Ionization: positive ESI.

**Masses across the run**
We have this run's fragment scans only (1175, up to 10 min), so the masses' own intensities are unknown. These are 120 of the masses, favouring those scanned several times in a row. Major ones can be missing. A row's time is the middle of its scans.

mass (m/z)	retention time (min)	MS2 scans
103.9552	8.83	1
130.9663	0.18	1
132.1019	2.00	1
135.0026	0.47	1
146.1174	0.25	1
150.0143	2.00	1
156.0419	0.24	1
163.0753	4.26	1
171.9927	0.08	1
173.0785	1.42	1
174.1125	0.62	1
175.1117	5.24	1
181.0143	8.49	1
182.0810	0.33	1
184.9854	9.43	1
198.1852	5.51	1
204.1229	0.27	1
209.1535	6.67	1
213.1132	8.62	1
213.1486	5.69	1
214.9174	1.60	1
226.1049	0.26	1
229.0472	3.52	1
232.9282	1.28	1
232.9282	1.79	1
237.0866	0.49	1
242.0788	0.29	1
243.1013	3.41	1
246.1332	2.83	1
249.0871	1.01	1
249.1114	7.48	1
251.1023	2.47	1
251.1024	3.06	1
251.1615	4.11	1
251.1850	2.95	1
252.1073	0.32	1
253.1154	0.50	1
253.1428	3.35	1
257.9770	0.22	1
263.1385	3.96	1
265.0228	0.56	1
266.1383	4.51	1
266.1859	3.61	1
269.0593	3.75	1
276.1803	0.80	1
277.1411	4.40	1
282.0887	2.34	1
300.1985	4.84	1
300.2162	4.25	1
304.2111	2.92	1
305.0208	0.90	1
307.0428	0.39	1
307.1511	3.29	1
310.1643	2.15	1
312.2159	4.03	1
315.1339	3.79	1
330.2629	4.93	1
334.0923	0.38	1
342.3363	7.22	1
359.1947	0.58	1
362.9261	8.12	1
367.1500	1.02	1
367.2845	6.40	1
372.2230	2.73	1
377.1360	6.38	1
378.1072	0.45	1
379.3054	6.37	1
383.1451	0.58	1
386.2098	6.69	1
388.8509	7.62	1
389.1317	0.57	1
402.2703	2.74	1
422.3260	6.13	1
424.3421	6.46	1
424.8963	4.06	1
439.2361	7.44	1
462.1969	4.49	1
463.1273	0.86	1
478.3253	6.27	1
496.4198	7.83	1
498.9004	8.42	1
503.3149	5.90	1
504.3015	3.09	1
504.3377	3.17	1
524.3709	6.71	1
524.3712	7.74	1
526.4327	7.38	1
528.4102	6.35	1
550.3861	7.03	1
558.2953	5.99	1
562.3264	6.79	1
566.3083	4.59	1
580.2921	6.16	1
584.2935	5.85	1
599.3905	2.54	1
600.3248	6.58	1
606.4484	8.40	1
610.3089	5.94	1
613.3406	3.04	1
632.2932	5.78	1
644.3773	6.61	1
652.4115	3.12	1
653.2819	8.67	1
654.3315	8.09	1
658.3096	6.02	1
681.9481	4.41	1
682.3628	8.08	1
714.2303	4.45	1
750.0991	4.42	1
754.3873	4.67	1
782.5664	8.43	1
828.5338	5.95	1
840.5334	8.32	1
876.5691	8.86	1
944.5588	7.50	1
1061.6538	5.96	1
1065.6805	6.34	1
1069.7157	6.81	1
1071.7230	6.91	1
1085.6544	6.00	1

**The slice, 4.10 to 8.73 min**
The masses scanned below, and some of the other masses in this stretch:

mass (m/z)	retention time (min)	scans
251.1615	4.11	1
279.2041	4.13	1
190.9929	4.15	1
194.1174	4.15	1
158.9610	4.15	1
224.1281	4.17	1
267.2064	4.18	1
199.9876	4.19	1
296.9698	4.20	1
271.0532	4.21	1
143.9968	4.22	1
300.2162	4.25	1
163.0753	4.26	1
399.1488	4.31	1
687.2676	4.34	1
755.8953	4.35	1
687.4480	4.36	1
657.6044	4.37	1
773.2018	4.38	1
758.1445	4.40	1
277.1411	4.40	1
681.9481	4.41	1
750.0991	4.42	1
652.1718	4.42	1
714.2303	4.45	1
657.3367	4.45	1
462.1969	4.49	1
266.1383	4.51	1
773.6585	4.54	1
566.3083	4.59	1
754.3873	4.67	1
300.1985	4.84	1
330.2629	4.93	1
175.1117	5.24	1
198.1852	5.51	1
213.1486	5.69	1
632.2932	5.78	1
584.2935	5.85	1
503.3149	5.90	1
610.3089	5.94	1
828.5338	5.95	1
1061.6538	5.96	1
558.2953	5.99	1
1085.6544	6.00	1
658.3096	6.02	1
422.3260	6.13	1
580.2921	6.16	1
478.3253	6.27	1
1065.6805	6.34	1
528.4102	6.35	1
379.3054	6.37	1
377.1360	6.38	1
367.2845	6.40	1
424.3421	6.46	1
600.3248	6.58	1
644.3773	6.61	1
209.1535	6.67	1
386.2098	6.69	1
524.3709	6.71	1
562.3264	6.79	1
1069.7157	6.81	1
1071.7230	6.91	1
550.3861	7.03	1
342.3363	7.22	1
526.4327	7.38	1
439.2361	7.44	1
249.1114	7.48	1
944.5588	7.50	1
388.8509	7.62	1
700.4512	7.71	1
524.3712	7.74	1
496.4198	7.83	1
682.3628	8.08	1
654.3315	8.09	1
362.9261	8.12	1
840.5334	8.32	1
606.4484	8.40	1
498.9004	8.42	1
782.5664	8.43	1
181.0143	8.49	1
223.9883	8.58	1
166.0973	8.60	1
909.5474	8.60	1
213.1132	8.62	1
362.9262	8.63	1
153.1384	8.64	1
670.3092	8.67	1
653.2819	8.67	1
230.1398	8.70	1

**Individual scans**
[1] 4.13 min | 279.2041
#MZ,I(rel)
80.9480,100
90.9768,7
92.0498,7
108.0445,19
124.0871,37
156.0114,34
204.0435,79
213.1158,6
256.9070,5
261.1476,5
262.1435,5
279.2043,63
Ion formula probably C14H28N2NaO2+. Another ion of the same compound would help confirm this.

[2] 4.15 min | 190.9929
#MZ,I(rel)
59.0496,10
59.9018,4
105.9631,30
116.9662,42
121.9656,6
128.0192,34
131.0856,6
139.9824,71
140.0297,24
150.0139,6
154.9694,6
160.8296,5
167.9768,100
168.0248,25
Reads as inorganic or metal-containing ion. Confidence 0.80.

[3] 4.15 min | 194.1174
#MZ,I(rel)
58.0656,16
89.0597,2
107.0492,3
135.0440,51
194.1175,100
[M]+ of C11H16NO2; best candidate, uncertain: (4-carboxyphenyl)methyl-trimethylazanium, C[N+](C)(C)Cc1ccc(C(=O)O)cc1. Confidence 0.58.
Ranked candidates for C11H16NO2 [M]+: 0.58 (4-carboxyphenyl)methyl-trimethylazanium, C[N+](C)(C)Cc1ccc(C(=O)O)cc1; 0.06 (3-carboxyphenyl)methyl-trimethylazanium, C[N+](C)(C)Cc1cccc(C(=O)O)c1; 0.36 not listed
Assigned peaks: 194.1175 = C11H16NO2+ precursor; 135.0440 = C8H7O2+; 107.0492 = C7H7O+; 58.0656 = C3H8N+

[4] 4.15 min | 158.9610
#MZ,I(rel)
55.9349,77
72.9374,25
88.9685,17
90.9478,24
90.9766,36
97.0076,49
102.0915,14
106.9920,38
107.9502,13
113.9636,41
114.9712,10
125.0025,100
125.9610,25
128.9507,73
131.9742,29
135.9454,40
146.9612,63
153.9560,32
Reads as inorganic or metal-containing ion. Confidence 0.80.

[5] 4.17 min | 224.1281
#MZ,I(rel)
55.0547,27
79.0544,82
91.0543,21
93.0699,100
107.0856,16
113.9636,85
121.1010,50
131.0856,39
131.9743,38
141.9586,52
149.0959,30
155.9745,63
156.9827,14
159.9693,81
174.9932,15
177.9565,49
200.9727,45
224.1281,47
Ion formula probably C12H18NO3+. Some main peaks are unassigned, so the spectrum may be mixed.

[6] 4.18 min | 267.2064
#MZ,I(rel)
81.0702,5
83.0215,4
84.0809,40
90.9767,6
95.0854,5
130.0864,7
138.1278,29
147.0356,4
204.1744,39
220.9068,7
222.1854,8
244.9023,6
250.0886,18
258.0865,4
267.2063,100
[M+H]+ of C15H26N2O2; best candidate, uncertain: 2-amino-6-(2-pentylpyrrol-1-yl)hexanoic acid, CCCCCc1cccn1CCCCC(N)C(=O)O. Confidence 0.61. Class: Carboxylic acids and derivatives.
Ranked candidates for C15H26N2O2 [M+H]+: 0.61 2-amino-6-(2-pentylpyrrol-1-yl)hexanoic acid, CCCCCc1cccn1CCCCC(N)C(=O)O; 0.03 CCCC=CCC=CC=NCCCCC(N)C(=O)O (in silico); 0.36 not listed
Assigned peaks: 267.2063 = C15H27N2O2+ precursor; 222.1854 = C14H24NO+; 204.1744 = C14H22N+; 138.1278 = C9H16N+; 130.0864 = C6H12NO2+; 95.0854 = C7H11+; 84.0809 = C5H10N+; 81.0702 = C6H9+

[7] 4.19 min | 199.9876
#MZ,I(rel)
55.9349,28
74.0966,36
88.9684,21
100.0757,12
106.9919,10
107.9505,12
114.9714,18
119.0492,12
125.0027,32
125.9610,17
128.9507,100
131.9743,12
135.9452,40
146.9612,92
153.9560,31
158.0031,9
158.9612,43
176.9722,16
Reads as inorganic or metal-containing ion. Confidence 0.80.

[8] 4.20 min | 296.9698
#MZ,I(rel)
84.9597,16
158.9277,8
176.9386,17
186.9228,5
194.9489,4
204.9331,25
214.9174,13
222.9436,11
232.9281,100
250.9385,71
Reads as inorganic or metal-containing ion. Confidence 0.80.

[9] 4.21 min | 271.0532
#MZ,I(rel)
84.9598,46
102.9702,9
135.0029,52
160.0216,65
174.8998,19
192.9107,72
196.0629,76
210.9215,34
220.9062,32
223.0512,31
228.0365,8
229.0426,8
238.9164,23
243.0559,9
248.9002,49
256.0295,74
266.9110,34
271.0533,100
Ion formula probably C14H11N2O2S+. Another ion of the same compound would help confirm this. Some main peaks are unassigned, so the spectrum may be mixed.

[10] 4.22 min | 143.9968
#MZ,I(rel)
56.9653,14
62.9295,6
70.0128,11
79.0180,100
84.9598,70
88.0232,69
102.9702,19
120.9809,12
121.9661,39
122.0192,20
Reads as inorganic or metal-containing ion. This scan alone may not settle the call. Confidence 0.78.

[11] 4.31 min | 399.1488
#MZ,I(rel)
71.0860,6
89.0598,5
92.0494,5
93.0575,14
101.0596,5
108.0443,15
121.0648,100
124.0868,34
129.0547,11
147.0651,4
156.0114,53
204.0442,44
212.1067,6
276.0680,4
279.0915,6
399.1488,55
Small ions: 129.0547 C6H9O3+, 124.0868 C6H10N3+, 121.0648 C8H9O+, 108.0443 C6H6NO+, 89.0598 C4H9O2+, 71.0860 C5H11+. Tentative formulas, best first: C20H23N4O3S+ 0.26. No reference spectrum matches.

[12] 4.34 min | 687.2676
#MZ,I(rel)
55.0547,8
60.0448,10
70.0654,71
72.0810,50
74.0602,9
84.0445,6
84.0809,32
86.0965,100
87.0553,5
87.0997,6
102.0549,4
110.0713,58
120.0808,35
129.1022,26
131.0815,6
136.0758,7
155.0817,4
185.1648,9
Small ions: 136.0758 C8H10NO+, 131.0815 C5H11N2O2+, 129.1022 C6H13N2O+, 120.0808 C8H10N+, 110.0713 C5H8N3+, 87.0553 C3H7N2O+, 86.0965 C5H12N+, 84.0809 C5H10N+, 84.0445 C4H6NO+, 74.0602 C3H8NO+, 72.0810 C4H10N+, 70.0654 C4H8N+, 60.0448 C2H6NO+, 55.0547 C4H7+. Possible markers: 120.0808 (phenylalanine immonium), 110.0713 (histidine immonium), 86.0965 (leucine or isoleucine immonium). Tentative formulas, best first: C24H43N6O17+ 0.14. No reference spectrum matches.

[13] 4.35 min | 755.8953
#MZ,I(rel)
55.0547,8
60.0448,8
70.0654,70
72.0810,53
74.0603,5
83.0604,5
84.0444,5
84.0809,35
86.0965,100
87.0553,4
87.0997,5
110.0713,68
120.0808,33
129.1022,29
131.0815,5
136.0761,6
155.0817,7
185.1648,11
Small ions: 155.0817 C7H11N2O2+, 136.0761 C8H10NO+, 129.1022 C6H13N2O+, 120.0808 C8H10N+, 110.0713 C5H8N3+, 86.0965 C5H12N+, 84.0809 C5H10N+, 84.0444 C4H6NO+, 74.0603 C3H8NO+, 72.0810 C4H10N+, 70.0654 C4H8N+, 60.0448 C2H6NO+, 55.0547 C4H7+. Possible markers: 120.0808 (phenylalanine immonium), 110.0713 (histidine immonium), 86.0965 (leucine or isoleucine immonium). No formula scored well. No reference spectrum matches.

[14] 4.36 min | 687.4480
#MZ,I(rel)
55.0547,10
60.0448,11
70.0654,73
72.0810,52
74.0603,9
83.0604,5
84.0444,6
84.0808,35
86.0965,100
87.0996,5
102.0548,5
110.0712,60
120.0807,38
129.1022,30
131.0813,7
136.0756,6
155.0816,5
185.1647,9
Small ions: 155.0816 C7H11N2O2+, 136.0756 C8H10NO+, 131.0813 C5H11N2O2+, 129.1022 C6H13N2O+, 120.0807 C8H10N+, 110.0712 C5H8N3+, 102.0548 C4H8NO2+, 86.0965 C5H12N+, 84.0808 C5H10N+, 84.0444 C4H6NO+, 74.0603 C3H8NO+, 72.0810 C4H10N+, 70.0654 C4H8N+, 60.0448 C2H6NO+, 55.0547 C4H7+. Possible markers: 120.0807 (phenylalanine immonium), 110.0712 (histidine immonium), 86.0965 (leucine or isoleucine immonium). Tentative formulas, best first: C41H59N4O5+ 0.09. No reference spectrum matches.

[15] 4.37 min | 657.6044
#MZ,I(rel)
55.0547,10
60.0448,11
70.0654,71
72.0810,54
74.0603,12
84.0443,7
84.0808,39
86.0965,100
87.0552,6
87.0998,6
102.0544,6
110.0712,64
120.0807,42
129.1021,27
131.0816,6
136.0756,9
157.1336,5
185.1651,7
Small ions: 157.1336 C8H17N2O+, 136.0756 C8H10NO+, 131.0816 C5H11N2O2+, 129.1021 C6H13N2O+, 120.0807 C8H10N+, 110.0712 C5H8N3+, 102.0544 C4H8NO2+, 87.0552 C3H7N2O+, 86.0965 C5H12N+, 84.0808 C5H10N+, 84.0443 C4H6NO+, 74.0603 C3H8NO+, 72.0810 C4H10N+, 70.0654 C4H8N+, 60.0448 C2H6NO+, 55.0547 C4H7+. Possible markers: 120.0807 (phenylalanine immonium), 110.0712 (histidine immonium), 86.0965 (leucine or isoleucine immonium). No formula scored well. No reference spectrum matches.

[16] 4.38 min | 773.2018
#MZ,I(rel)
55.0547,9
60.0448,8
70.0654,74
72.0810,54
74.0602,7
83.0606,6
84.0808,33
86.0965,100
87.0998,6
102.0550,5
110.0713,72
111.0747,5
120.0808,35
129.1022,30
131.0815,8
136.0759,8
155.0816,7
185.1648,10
Small ions: 155.0816 C7H11N2O2+, 136.0759 C8H10NO+, 131.0815 C5H11N2O2+, 129.1022 C6H13N2O+, 120.0808 C8H10N+, 110.0713 C5H8N3+, 102.0550 C4H8NO2+, 86.0965 C5H12N+, 84.0808 C5H10N+, 83.0606 C4H7N2+, 74.0602 C3H8NO+, 72.0810 C4H10N+, 70.0654 C4H8N+, 60.0448 C2H6NO+, 55.0547 C4H7+. Possible markers: 120.0808 (phenylalanine immonium), 110.0713 (histidine immonium), 86.0965 (leucine or isoleucine immonium). No formula scored well. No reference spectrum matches.

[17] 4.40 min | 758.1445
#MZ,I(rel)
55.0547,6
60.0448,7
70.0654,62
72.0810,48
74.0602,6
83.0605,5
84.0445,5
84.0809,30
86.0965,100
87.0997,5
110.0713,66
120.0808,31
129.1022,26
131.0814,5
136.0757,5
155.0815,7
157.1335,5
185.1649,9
Small ions: 155.0815 C7H11N2O2+, 136.0757 C8H10NO+, 131.0814 C5H11N2O2+, 129.1022 C6H13N2O+, 120.0808 C8H10N+, 110.0713 C5H8N3+, 86.0965 C5H12N+, 84.0809 C5H10N+, 74.0602 C3H8NO+, 72.0810 C4H10N+, 70.0654 C4H8N+, 60.0448 C2H6NO+, 55.0547 C4H7+. Possible markers: 120.0808 (phenylalanine immonium), 110.0713 (histidine immonium), 86.0965 (leucine or isoleucine immonium). No formula scored well. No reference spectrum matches.

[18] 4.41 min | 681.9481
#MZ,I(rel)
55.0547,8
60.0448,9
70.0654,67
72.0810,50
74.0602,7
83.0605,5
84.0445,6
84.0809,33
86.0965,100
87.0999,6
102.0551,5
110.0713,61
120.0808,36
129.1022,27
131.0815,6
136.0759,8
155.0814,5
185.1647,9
Small ions: 136.0759 C8H10NO+, 131.0815 C5H11N2O2+, 129.1022 C6H13N2O+, 120.0808 C8H10N+, 110.0713 C5H8N3+, 102.0551 C4H8NO2+, 86.0965 C5H12N+, 84.0809 C5H10N+, 84.0445 C4H6NO+, 83.0605 C4H7N2+, 74.0602 C3H8NO+, 72.0810 C4H10N+, 70.0654 C4H8N+, 60.0448 C2H6NO+, 55.0547 C4H7+. Possible markers: 120.0808 (phenylalanine immonium), 110.0713 (histidine immonium), 86.0965 (leucine or isoleucine immonium). No formula scored well. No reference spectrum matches.

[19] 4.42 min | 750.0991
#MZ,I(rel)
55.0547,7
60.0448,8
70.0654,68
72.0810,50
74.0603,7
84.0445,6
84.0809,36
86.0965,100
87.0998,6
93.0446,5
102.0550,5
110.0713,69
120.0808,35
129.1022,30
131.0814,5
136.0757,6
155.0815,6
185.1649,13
Small ions: 155.0815 C7H11N2O2+, 136.0757 C8H10NO+, 131.0814 C5H11N2O2+, 129.1022 C6H13N2O+, 120.0808 C8H10N+, 110.0713 C5H8N3+, 86.0965 C5H12N+, 84.0809 C5H10N+, 84.0445 C4H6NO+, 74.0603 C3H8NO+, 72.0810 C4H10N+, 70.0654 C4H8N+, 60.0448 C2H6NO+, 55.0547 C4H7+. Possible markers: 120.0808 (phenylalanine immonium), 110.0713 (histidine immonium), 86.0965 (leucine or isoleucine immonium). No formula scored well. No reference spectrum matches.

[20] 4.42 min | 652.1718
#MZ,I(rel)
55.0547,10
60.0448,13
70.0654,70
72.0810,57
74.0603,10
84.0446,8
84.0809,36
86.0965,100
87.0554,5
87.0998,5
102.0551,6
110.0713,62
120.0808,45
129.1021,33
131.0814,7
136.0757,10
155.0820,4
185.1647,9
Small ions: 136.0757 C8H10NO+, 131.0814 C5H11N2O2+, 129.1021 C6H13N2O+, 120.0808 C8H10N+, 110.0713 C5H8N3+, 102.0551 C4H8NO2+, 86.0965 C5H12N+, 84.0809 C5H10N+, 84.0446 C4H6NO+, 74.0603 C3H8NO+, 72.0810 C4H10N+, 70.0654 C4H8N+, 60.0448 C2H6NO+, 55.0547 C4H7+. Possible markers: 120.0808 (phenylalanine immonium), 110.0713 (histidine immonium), 86.0965 (leucine or isoleucine immonium). No formula scored well. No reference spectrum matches.

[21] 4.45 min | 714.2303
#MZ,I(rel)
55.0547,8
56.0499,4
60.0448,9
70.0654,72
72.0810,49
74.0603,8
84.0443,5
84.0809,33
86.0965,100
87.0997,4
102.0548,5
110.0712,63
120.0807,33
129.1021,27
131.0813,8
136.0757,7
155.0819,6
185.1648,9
Small ions: 155.0819 C7H11N2O2+, 136.0757 C8H10NO+, 131.0813 C5H11N2O2+, 129.1021 C6H13N2O+, 120.0807 C8H10N+, 110.0712 C5H8N3+, 86.0965 C5H12N+, 84.0809 C5H10N+, 84.0443 C4H6NO+, 74.0603 C3H8NO+, 72.0810 C4H10N+, 70.0654 C4H8N+, 60.0448 C2H6NO+, 55.0547 C4H7+. Possible markers: 120.0807 (phenylalanine immonium), 110.0712 (histidine immonium), 86.0965 (leucine or isoleucine immonium). Tentative formulas, best first: C25H40N5O19+ 0.24. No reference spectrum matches.

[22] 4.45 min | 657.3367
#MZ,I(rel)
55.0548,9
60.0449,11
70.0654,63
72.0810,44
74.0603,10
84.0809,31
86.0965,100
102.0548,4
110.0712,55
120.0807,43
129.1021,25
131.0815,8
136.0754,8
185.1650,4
Small ions: 136.0754 C8H10NO+, 131.0815 C5H11N2O2+, 129.1021 C6H13N2O+, 120.0807 C8H10N+, 110.0712 C5H8N3+, 86.0965 C5H12N+, 84.0809 C5H10N+, 74.0603 C3H8NO+, 72.0810 C4H10N+, 70.0654 C4H8N+, 60.0449 C2H6NO+, 55.0548 C4H7+. Possible markers: 120.0807 (phenylalanine immonium), 110.0712 (histidine immonium), 86.0965 (leucine or isoleucine immonium). No formula scored well. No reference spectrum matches.

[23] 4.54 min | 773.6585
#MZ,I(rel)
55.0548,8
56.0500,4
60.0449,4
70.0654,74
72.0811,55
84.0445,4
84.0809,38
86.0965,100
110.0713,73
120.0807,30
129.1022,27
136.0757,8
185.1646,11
Small ions: 136.0757 C8H10NO+, 129.1022 C6H13N2O+, 120.0807 C8H10N+, 110.0713 C5H8N3+, 86.0965 C5H12N+, 84.0809 C5H10N+, 72.0811 C4H10N+, 70.0654 C4H8N+, 55.0548 C4H7+. Possible markers: 120.0807 (phenylalanine immonium), 110.0713 (histidine immonium), 86.0965 (leucine or isoleucine immonium). No formula scored well. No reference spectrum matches.

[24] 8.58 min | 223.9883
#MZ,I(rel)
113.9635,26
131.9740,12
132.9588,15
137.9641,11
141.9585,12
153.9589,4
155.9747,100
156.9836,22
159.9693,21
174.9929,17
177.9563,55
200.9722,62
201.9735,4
Reads as inorganic or metal-containing ion. Confidence 0.80.

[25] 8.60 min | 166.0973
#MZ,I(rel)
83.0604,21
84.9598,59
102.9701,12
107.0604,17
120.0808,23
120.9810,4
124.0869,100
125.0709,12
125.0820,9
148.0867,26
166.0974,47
Ion C8H12N3O+, likely [M+H]+ of C8H11N3O; structure open. Confidence 0.86.
Ranked candidates for C8H11N3O [M+H]+: 0.08 N-(2,4-diaminophenyl)acetamide, CC(=O)Nc1ccc(N)cc1N; 0.05 CC(=O)Nc1cnc(C)nc1C (in silico); 0.03 N-(2,5-dimethylpyrimidin-4-yl)acetamide, CC(=O)Nc1nc(C)ncc1C (in silico); 0.84 not listed
Assigned peaks: 166.0974 = C8H12N3O+ precursor; 148.0867 = C8H10N3+; 125.0709 = C6H9N2O+; 124.0869 = C6H10N3+; 107.0604 = C6H7N2+; 83.0604 = C4H7N2+

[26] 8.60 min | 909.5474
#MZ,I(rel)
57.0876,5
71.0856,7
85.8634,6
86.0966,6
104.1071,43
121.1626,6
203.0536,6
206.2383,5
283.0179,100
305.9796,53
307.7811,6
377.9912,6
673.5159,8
Ion formula probably C47H83NaO13P+. Another ion of the same compound would help confirm this. Confidence 0.69.
Assigned peaks: 283.0179 = C6H13NaO9P+; 203.0536 = C6H12NaO6+; 71.0856 = C5H11+

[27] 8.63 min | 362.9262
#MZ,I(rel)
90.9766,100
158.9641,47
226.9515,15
Reads as salt cluster ion. Confidence 0.94.

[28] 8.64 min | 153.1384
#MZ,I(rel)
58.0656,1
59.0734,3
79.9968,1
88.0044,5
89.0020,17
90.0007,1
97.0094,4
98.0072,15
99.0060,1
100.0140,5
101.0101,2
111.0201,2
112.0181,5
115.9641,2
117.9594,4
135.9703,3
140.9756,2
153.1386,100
Ion formula probably C9H17N2+. This scan alone may not settle the call.

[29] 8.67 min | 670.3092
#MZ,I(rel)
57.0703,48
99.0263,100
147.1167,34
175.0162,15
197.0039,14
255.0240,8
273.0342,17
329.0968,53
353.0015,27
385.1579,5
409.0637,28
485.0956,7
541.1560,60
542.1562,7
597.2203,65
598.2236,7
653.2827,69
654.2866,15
Precursor loses NH3 to 653.2827. Small ions: 147.1167 C11H15+, 57.0703 C4H9+. No formula scored well. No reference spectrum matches.

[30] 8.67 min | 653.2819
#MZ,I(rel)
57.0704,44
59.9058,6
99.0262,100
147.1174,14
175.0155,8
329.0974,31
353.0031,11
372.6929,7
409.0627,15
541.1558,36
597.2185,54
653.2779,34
Precursor loses C4H8 to 597.2185. Small ions: 147.1174 C11H15+, 57.0704 C4H9+. No formula scored well. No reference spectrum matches.

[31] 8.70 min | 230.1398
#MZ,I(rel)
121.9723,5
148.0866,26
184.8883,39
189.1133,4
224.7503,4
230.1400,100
Ion formula C12H16N5+; adduct and structure open. This scan alone may not settle the call.

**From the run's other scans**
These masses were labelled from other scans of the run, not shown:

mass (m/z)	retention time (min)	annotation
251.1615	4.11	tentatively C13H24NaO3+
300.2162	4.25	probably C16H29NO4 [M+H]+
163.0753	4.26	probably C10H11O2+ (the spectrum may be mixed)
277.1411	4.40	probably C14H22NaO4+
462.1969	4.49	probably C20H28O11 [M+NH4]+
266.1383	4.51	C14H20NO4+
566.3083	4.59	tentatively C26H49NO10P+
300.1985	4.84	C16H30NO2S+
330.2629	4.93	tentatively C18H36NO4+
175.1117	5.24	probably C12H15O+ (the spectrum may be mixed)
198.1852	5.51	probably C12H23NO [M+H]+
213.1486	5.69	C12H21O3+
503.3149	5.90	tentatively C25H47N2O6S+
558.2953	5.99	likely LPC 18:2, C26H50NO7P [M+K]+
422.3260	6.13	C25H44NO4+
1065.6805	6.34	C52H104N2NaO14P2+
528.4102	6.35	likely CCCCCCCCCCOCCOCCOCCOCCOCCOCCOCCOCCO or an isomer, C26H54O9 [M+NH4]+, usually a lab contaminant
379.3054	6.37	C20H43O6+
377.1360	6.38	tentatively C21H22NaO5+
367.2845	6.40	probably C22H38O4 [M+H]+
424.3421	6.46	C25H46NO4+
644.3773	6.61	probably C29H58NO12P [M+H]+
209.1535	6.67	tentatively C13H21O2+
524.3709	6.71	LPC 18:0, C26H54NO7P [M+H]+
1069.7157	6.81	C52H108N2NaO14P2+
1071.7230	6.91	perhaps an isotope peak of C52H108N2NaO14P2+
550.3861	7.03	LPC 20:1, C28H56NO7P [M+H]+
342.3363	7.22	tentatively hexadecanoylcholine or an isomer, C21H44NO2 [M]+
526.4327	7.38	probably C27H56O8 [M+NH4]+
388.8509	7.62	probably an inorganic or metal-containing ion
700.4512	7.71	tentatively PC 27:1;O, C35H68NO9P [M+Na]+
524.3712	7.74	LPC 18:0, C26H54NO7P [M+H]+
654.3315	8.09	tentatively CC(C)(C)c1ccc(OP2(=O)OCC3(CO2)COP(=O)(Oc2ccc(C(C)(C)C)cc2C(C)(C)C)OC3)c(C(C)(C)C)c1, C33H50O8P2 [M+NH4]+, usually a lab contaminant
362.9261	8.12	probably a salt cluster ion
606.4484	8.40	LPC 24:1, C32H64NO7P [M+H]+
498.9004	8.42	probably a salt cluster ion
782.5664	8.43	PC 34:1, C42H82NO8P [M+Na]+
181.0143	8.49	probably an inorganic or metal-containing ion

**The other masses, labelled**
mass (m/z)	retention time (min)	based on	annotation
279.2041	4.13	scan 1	tentatively C14H28N2NaO2+
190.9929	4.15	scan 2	probably an inorganic or metal-containing ion
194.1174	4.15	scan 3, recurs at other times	tentatively (4-carboxyphenyl)methyl-trimethylazanium, C11H16NO2 [M]+, usually a lab contaminant (perhaps background, or a peak's tail)
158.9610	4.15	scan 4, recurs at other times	probably an inorganic or metal-containing ion (perhaps background, or a peak's tail)
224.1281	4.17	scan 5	tentatively C12H18NO3+ (the spectrum may be mixed)
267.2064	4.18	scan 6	tentatively 2-amino-6-(2-pentylpyrrol-1-yl)hexanoic acid, C15H26N2O2 [M+H]+
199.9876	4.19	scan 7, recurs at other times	probably an inorganic or metal-containing ion (perhaps background, or a peak's tail)
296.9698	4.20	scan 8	probably an inorganic or metal-containing ion
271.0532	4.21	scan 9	tentatively C14H11N2O2S+ (the spectrum may be mixed)
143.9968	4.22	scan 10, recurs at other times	probably an inorganic or metal-containing ion (perhaps background, or a peak's tail)
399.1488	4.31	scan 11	unknown
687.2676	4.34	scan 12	unknown
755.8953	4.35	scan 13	unknown
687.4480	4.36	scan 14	unknown
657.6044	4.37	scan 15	unknown
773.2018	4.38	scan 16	unknown
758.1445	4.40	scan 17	unknown
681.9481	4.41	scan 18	unknown
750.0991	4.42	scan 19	unknown
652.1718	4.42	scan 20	unknown
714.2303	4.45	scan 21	unknown
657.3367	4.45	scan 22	unknown
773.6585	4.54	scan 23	unknown
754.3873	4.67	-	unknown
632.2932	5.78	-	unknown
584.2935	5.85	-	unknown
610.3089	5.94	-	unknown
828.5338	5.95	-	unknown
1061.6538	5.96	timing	probably [2M+Na]+ of the molecule that gives 558.2953 (likely LPC 18:2)
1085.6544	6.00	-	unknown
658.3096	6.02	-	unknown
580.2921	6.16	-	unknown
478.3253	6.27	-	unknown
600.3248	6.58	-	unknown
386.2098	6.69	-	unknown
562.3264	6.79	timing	probably [M+K]+ of the molecule that gives 524.3709 (LPC 18:0)
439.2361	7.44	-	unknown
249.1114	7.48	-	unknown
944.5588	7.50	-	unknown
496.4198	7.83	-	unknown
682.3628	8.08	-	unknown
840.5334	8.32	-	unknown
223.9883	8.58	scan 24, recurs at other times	probably an inorganic or metal-containing ion (perhaps background, or a peak's tail)
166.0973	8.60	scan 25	probably C8H11N3O [M+H]+
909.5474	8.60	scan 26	tentatively C47H83NaO13P+
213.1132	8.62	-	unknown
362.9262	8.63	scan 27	probably a salt cluster ion
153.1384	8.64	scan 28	tentatively C9H17N2+
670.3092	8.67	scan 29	unknown
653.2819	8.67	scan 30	unknown
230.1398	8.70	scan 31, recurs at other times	probably C12H16N5+ (perhaps background, or a peak's tail)

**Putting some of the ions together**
- At 5.99 min, 2 masses probably come from one molecule, likely LPC 18:2 (C26H50NO7P): 558.2953 [M+K]+ and 1061.6538 [2M+Na]+.
- At 6.71 min, 2 masses probably come from one molecule, LPC 18:0 (C26H54NO7P): 524.3709 [M+H]+ and 562.3264 [M+K]+.